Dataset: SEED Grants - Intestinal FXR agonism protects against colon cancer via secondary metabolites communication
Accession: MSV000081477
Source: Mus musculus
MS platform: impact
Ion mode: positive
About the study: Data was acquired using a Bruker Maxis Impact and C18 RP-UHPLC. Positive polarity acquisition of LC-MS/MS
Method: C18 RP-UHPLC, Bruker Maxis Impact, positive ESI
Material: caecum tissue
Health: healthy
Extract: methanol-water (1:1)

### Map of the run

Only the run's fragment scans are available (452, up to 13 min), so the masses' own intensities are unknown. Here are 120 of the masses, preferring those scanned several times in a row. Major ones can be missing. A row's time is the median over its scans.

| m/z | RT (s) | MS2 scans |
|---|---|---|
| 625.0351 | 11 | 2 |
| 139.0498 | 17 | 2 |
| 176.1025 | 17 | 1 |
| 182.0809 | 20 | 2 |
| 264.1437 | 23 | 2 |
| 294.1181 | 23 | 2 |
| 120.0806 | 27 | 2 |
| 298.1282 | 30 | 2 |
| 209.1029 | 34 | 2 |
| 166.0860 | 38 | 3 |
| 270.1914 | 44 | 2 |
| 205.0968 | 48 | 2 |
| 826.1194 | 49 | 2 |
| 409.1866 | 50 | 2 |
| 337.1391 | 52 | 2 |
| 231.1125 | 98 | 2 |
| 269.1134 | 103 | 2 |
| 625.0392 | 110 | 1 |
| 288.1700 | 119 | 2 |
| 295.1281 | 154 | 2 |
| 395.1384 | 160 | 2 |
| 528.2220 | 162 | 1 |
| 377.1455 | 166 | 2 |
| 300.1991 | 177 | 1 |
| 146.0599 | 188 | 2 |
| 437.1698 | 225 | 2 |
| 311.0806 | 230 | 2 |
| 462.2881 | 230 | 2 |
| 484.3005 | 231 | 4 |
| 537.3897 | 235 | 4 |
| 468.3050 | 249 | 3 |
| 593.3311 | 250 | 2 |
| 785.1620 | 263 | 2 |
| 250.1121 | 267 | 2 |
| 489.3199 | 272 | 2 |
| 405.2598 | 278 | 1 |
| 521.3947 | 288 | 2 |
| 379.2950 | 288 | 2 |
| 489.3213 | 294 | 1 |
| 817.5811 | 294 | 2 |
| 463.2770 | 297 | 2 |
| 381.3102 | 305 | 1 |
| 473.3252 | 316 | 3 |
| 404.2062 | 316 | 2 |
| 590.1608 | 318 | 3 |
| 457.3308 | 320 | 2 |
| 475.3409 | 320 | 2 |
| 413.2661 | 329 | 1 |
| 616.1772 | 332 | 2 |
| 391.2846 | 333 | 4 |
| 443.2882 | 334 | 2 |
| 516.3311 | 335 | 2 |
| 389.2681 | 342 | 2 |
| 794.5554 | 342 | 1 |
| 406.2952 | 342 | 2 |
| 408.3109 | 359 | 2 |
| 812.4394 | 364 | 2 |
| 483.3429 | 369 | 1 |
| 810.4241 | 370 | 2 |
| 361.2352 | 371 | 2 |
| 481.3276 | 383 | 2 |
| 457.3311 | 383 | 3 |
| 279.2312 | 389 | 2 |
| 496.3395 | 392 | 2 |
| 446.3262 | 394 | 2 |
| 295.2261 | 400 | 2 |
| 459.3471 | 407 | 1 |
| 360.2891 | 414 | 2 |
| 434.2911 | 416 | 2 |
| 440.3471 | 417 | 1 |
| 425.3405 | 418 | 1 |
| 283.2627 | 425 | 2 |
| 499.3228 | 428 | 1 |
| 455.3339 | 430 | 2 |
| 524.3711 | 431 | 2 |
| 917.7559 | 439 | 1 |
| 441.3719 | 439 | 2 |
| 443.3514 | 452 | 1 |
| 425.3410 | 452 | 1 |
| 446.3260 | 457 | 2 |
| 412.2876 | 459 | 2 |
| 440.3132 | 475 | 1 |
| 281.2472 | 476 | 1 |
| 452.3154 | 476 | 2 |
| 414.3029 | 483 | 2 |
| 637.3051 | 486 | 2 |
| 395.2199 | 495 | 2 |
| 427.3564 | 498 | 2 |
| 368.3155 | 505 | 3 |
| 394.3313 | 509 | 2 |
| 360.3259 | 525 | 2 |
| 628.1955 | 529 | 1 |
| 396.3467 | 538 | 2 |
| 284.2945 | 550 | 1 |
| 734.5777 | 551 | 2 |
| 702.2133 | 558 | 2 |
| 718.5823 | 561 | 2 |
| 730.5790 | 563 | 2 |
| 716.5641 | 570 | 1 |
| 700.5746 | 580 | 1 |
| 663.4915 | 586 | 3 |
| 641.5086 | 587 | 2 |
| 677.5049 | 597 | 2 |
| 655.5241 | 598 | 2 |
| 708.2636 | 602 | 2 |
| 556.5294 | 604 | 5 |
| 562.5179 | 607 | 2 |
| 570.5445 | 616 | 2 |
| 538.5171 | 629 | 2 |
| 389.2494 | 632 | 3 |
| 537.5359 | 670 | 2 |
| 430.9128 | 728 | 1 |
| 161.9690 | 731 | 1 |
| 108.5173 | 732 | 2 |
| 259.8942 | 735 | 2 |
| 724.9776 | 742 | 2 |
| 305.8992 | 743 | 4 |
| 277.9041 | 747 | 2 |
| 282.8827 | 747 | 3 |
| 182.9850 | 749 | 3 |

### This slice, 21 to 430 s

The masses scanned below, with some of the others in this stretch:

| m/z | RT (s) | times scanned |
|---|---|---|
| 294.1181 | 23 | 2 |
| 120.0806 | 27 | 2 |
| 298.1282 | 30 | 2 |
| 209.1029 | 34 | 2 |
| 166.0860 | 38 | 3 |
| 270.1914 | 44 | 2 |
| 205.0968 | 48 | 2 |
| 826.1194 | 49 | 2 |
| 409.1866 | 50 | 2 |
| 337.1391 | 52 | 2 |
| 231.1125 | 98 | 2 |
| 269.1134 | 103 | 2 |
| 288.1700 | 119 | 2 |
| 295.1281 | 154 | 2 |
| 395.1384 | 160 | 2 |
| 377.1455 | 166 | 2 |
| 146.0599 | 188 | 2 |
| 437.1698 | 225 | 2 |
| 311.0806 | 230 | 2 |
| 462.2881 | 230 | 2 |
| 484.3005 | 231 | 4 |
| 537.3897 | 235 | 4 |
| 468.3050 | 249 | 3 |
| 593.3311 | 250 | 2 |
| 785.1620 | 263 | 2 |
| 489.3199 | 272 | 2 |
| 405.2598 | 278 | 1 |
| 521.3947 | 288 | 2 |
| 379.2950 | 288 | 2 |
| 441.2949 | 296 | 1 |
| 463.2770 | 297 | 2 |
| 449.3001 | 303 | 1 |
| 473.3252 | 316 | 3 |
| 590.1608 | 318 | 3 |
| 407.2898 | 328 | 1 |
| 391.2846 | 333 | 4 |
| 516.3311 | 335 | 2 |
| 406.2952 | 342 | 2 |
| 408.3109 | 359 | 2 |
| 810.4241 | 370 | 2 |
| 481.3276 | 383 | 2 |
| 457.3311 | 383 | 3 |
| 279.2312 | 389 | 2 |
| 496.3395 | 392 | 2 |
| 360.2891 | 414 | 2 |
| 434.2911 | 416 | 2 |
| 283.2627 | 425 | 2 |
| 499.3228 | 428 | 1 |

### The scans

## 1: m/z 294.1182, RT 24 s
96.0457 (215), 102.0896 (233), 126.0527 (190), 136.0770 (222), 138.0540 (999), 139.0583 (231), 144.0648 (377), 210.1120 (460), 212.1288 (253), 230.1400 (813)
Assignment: [M+H]+ of C11H19NO8; a weak lead is N-Acetylmuramic Acid, CC(=O)NC1C(O)OC(CO)C(O)C1OC(C)C(=O)O or something close to it.

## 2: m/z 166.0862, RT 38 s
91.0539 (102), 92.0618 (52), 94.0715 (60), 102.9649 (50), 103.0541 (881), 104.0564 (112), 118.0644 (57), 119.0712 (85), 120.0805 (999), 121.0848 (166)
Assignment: [M+H]+ of C9H11NO2; best candidate, uncertain: Phenylalanine, NC(Cc1ccccc1)C(=O)O. (p = 0.66).
Chance of each structure for C9H11NO2 [M+H]+: Phenylalanine, NC(Cc1ccccc1)C(=O)O (0.66); other (0.34)
Assigned peaks: 91.0539 = C7H7+; 103.0541 = C8H7+; 118.0644 = C8H8N+; 120.0805 = C8H10N+

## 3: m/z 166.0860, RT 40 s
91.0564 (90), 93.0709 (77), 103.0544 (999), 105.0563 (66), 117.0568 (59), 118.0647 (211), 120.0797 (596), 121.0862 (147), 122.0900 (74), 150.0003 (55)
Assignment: [M+H]+ of C9H11NO2; best candidate, uncertain: Phenylalanine, NC(Cc1ccccc1)C(=O)O. (p = 0.65).
Chance of each structure for C9H11NO2 [M+H]+: Phenylalanine, NC(Cc1ccccc1)C(=O)O (0.65); other (0.35)
Assigned peaks: 103.0544 = C8H7+; 118.0647 = C8H8N+; 120.0797 = C8H10N+

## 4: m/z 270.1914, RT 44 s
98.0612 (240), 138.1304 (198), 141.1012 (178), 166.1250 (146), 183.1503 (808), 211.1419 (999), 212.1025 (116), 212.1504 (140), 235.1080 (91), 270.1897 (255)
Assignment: Ion formula probably C12H24N5O2+. A better scan would help confirm this.

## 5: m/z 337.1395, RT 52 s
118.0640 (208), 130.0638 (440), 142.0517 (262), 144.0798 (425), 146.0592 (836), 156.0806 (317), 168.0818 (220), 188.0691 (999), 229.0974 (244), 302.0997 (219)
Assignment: Ion C16H21N2O6+, likely [M+H]+ of C16H20N2O6; structure open. (p = 0.97).
Chance of each structure for C16H20N2O6 [M+H]+: NC(Cc1cn(C2OCC(O)C(O)C2O)c2ccccc12)C(=O)O (0.11); NC(Cc1cn(C2OC(CO)C(O)C2O)c2ccccc12)C(=O)O (in silico) (0.09); O=C(O)C1Cc2c([nH]c3ccccc23)C(C(O)C(O)C(O)CO)N1 (0.08); NC(Cc1c(C2OCC(O)C(O)C2O)[nH]c2ccccc12)C(=O)O (0.07); other (0.65)
Assigned peaks: 118.0640 = C8H8N+; 130.0638 = C9H8N+; 142.0517 = C9H6N2+•; 144.0798 = C10H10N+; 146.0592 = C9H8NO+; 156.0806 = C11H10N+; 229.0974 = C13H13N2O2+

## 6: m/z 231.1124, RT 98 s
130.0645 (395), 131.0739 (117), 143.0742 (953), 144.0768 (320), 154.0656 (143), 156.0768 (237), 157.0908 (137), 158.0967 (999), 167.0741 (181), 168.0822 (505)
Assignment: Composition C13H15N2O2+; not identified further. A better scan would help confirm this.

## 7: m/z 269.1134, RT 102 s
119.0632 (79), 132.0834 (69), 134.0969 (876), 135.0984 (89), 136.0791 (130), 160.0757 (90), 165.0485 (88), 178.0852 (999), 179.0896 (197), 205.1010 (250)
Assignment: Composition C12H17N2O5+; not identified further. A better scan would help confirm this. (p = 0.93).
Assigned peaks: 134.0969 = C9H12N+; 160.0757 = C10H10NO+; 178.0852 = C10H12NO2+

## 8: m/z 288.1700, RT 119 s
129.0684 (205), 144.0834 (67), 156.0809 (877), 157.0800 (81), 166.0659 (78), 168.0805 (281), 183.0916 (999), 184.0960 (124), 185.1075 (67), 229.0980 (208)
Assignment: Ion C16H22N3O2+, likely [M+H]+ of C16H21N3O2; structure open. A better scan would help confirm this. (p = 0.81).
Assigned peaks: 156.0809 = C11H10N+; 168.0805 = C12H10N+; 183.0916 = C12H11N2+; 185.1075 = C12H13N2+

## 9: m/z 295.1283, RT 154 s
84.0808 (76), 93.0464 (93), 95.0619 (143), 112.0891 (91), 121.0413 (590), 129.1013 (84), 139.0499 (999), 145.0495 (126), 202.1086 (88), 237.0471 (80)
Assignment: Ion formula probably C14H19N2O5+. (p = 0.54).
Chance of each structure for C14H18N2O5 [M+H]+: CCOC(=O)CCC(=O)Nc1cccnc1C(=O)OCC (0.15); CCOC(=O)CCC(=O)Nc1ccncc1C(=O)OCC (0.03); other (0.82)
Assigned peaks: 84.0808 = C5H10N+; 129.1013 = C6H13N2O+; 139.0499 = C6H7N2O2+; 145.0495 = C6H9O4+

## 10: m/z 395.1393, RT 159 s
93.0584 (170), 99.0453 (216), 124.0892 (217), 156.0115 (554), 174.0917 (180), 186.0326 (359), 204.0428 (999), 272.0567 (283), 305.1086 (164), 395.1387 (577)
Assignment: Ion C17H23N4O5S+, likely [M+H]+ of C17H22N4O5S; structure open. (p = 0.87). Class: Benzene and substituted derivatives. A better scan would help confirm this.
Chance of each structure for C17H22N4O5S [M+H]+: Cc1cc(C)nc(NS(=O)(=O)c2ccc(NC3CC(O)C(CO)O3)cc2)n1 (in silico) (0.14); other (0.86)
Assigned peaks: 156.0115 = C6H6NO2S+; 174.0917 = C11H12NO+; 204.0428 = C6H10N3O3S+; 305.1086 = C16H19NO3S+•; 395.1387 = C17H23N4O5S+ precursor

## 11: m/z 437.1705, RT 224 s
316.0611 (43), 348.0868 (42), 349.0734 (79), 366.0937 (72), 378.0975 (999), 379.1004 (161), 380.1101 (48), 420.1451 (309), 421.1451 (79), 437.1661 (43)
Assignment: Losses from the precursor: NH3 to 420.1451, C3H9N to 378.0975. Ranked ion formulas (unconfirmed): C24H25N2O6+ 0.85. Under C24H25N2O6+: assigned product ions: 420.1451 C24H22NO6+, 380.1101 C21H18NO6+, 378.0975 C21H16NO6+, 348.0868 C20H14NO5+. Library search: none.

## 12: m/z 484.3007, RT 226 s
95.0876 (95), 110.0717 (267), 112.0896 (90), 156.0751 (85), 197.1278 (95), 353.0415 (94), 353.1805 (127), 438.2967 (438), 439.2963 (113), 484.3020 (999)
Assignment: No confident formula. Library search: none.

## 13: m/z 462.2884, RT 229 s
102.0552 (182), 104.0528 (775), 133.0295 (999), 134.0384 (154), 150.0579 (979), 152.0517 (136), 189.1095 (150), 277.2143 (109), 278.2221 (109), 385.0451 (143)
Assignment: Ion formula probably C23H44NO6S+. (p = 0.52).
Assigned peaks: 102.0552 = C4H8NO2+; 104.0528 = C4H10NS+; 150.0579 = C5H12NO2S+; 152.0517 = C8H10NS+; 277.2143 = C18H29O2+; 278.2221 = C18H30O2+•

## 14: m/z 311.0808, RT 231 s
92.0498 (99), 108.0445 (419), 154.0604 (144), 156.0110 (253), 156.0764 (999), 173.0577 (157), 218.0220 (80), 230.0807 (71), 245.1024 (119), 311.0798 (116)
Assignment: Likely Sulfadimethoxine, COc1cc(NS(=O)(=O)c2ccc(N)cc2)nc(OC)n1 (C12H14N4O4S, [M+H]+). (p = 0.78). Class: Benzene and substituted derivatives.
Chance of each structure for C12H14N4O4S [M+H]+: Sulfadimethoxine, COc1cc(NS(=O)(=O)c2ccc(N)cc2)nc(OC)n1 (0.78); sulphamoprine, COc1cc(OC)nc(NS(=O)(=O)c2ccc(N)cc2)n1 (0.09); Sulfadoxine, COc1ncnc(NS(=O)(=O)c2ccc(N)cc2)c1OC (0.05); other (0.08)
Assigned peaks: 92.0498 = C6H6N+ (*c1ccc(N)cc1); 108.0445 = C6H6NO+; 154.0604 = C6H8N3O2+ (*Nc1cc(OC)nc(OC)n1); 156.0110 = C6H6NO2S+ (*S(=O)(=O)c1ccc(N)cc1); 156.0764 = C6H10N3O2+ (*Nc1cc(OC)nc(OC)n1); 173.0577 = C9H7N3O+•; 218.0220 = C6H8N3O4S+ (*S(=O)(=O)Nc1cc(OC)nc(OC)n1); 245.1024 = C12H13N4O2+; 311.0798 = C12H15N4O4S+ precursor

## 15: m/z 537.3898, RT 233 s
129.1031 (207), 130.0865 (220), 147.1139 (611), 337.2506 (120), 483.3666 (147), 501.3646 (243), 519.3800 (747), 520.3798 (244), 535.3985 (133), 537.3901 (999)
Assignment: Ion C30H53N2O6+, likely [M+H]+ of C30H52N2O6; structure open.

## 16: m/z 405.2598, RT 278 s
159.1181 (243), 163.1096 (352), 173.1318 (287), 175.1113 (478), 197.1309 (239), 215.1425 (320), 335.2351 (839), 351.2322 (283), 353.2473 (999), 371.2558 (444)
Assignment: Ion formula probably C22H38NaO5+. A better scan would help confirm this.

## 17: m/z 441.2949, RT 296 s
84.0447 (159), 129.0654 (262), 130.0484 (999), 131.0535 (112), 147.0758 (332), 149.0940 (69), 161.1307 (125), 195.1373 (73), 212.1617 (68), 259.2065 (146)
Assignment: Ion formula probably C23H41N2O6+. Another ion of the same compound would help confirm this.

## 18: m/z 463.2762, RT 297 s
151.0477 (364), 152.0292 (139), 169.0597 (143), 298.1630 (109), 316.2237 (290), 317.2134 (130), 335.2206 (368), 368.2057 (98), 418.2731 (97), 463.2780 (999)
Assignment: Ion formula probably C23H40N2NaO6+. A better scan would help confirm this. (p = 0.78).
Assigned peaks: 151.0477 = C5H8N2NaO2+; 169.0597 = C7H9N2O3+; 316.2237 = C18H31NNaO2+; 335.2206 = C20H31O4+; 368.2057 = C19H30NO6+; 463.2780 = C23H40N2NaO6+ precursor

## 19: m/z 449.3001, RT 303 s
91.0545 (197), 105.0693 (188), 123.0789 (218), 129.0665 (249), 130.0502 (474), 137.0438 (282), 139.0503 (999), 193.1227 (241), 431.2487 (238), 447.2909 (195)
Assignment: Ion formula probably C25H41N2O5+. (p = 0.77).
Assigned peaks: 91.0545 = C7H7+; 105.0693 = C8H9+; 130.0502 = C5H8NO3+; 137.0438 = C4H9O5+; 139.0503 = C6H7N2O2+; 193.1227 = C12H17O2+

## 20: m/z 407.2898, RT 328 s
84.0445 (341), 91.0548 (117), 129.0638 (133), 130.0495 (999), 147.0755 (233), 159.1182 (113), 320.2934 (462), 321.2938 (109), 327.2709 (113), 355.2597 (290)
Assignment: Likely the lipid FA 18:3 amide of glutamine (C23H38N2O4, [M+H]+). (p = 0.76).
Assigned peaks: 84.0445 = C4H6NO+; 91.0548 = C7H7+; 130.0495 = C5H8NO3+; 147.0755 = C5H11N2O3+; 320.2934 = C21H38NO+; 355.2597 = C19H35N2O4+

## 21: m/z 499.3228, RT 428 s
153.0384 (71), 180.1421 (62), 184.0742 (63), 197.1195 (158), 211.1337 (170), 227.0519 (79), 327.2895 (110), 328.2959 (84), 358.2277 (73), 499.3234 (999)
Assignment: No confident formula. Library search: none.

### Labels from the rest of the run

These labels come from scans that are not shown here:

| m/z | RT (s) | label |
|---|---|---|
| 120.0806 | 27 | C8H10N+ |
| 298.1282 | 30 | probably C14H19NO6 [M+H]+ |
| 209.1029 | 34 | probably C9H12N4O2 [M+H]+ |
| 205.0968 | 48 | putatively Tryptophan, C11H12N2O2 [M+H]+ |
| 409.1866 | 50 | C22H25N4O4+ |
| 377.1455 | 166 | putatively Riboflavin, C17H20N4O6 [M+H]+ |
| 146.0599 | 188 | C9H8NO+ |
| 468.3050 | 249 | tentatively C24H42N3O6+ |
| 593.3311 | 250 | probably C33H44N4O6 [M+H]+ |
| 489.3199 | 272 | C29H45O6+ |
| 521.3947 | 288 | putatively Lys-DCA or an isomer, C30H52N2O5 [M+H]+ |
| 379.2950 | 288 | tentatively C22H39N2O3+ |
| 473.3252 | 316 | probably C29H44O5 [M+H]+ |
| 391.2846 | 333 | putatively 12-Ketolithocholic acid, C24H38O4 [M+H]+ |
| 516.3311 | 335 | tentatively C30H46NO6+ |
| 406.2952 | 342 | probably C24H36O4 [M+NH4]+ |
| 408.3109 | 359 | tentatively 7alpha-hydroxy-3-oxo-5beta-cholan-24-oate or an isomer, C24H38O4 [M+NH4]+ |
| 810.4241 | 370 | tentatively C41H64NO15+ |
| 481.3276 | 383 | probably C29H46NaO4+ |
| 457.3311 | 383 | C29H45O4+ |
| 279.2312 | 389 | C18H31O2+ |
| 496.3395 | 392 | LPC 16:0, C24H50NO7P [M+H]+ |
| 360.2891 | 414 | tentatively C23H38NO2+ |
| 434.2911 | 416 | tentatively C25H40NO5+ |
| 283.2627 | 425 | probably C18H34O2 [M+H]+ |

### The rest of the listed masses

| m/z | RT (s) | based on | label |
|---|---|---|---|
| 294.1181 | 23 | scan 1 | tentatively N-Acetylmuramic Acid or an isomer, C11H19NO8 [M+H]+ |
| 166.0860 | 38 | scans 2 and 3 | tentatively Phenylalanine, C9H11NO2 [M+H]+ |
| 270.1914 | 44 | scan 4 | tentatively C12H24N5O2+ |
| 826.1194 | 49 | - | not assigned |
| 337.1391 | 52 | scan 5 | probably C16H20N2O6 [M+H]+ |
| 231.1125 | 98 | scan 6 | probably C13H15N2O2+ |
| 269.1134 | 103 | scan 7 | probably C12H17N2O5+ |
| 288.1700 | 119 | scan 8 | probably C16H21N3O2 [M+H]+ |
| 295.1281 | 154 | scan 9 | tentatively C14H19N2O5+ |
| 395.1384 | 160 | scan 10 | probably C17H22N4O5S [M+H]+ |
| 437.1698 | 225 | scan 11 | not assigned |
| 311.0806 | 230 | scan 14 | likely Sulfadimethoxine, C12H14N4O4S [M+H]+, often an added standard |
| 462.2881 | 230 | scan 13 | tentatively C23H44NO6S+ |
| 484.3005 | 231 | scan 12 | not assigned |
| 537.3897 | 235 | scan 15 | probably C30H52N2O6 [M+H]+ |
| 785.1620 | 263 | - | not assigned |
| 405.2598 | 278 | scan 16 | tentatively C22H38NaO5+ |
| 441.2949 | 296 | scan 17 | tentatively C23H41N2O6+ |
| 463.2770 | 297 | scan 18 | tentatively C23H40N2NaO6+ |
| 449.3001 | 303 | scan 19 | tentatively C25H41N2O5+ |
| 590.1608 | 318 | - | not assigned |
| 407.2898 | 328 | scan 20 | likely FA 18:3 amide of glutamine, C23H38N2O4 [M+H]+ |
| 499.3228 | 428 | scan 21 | not assigned |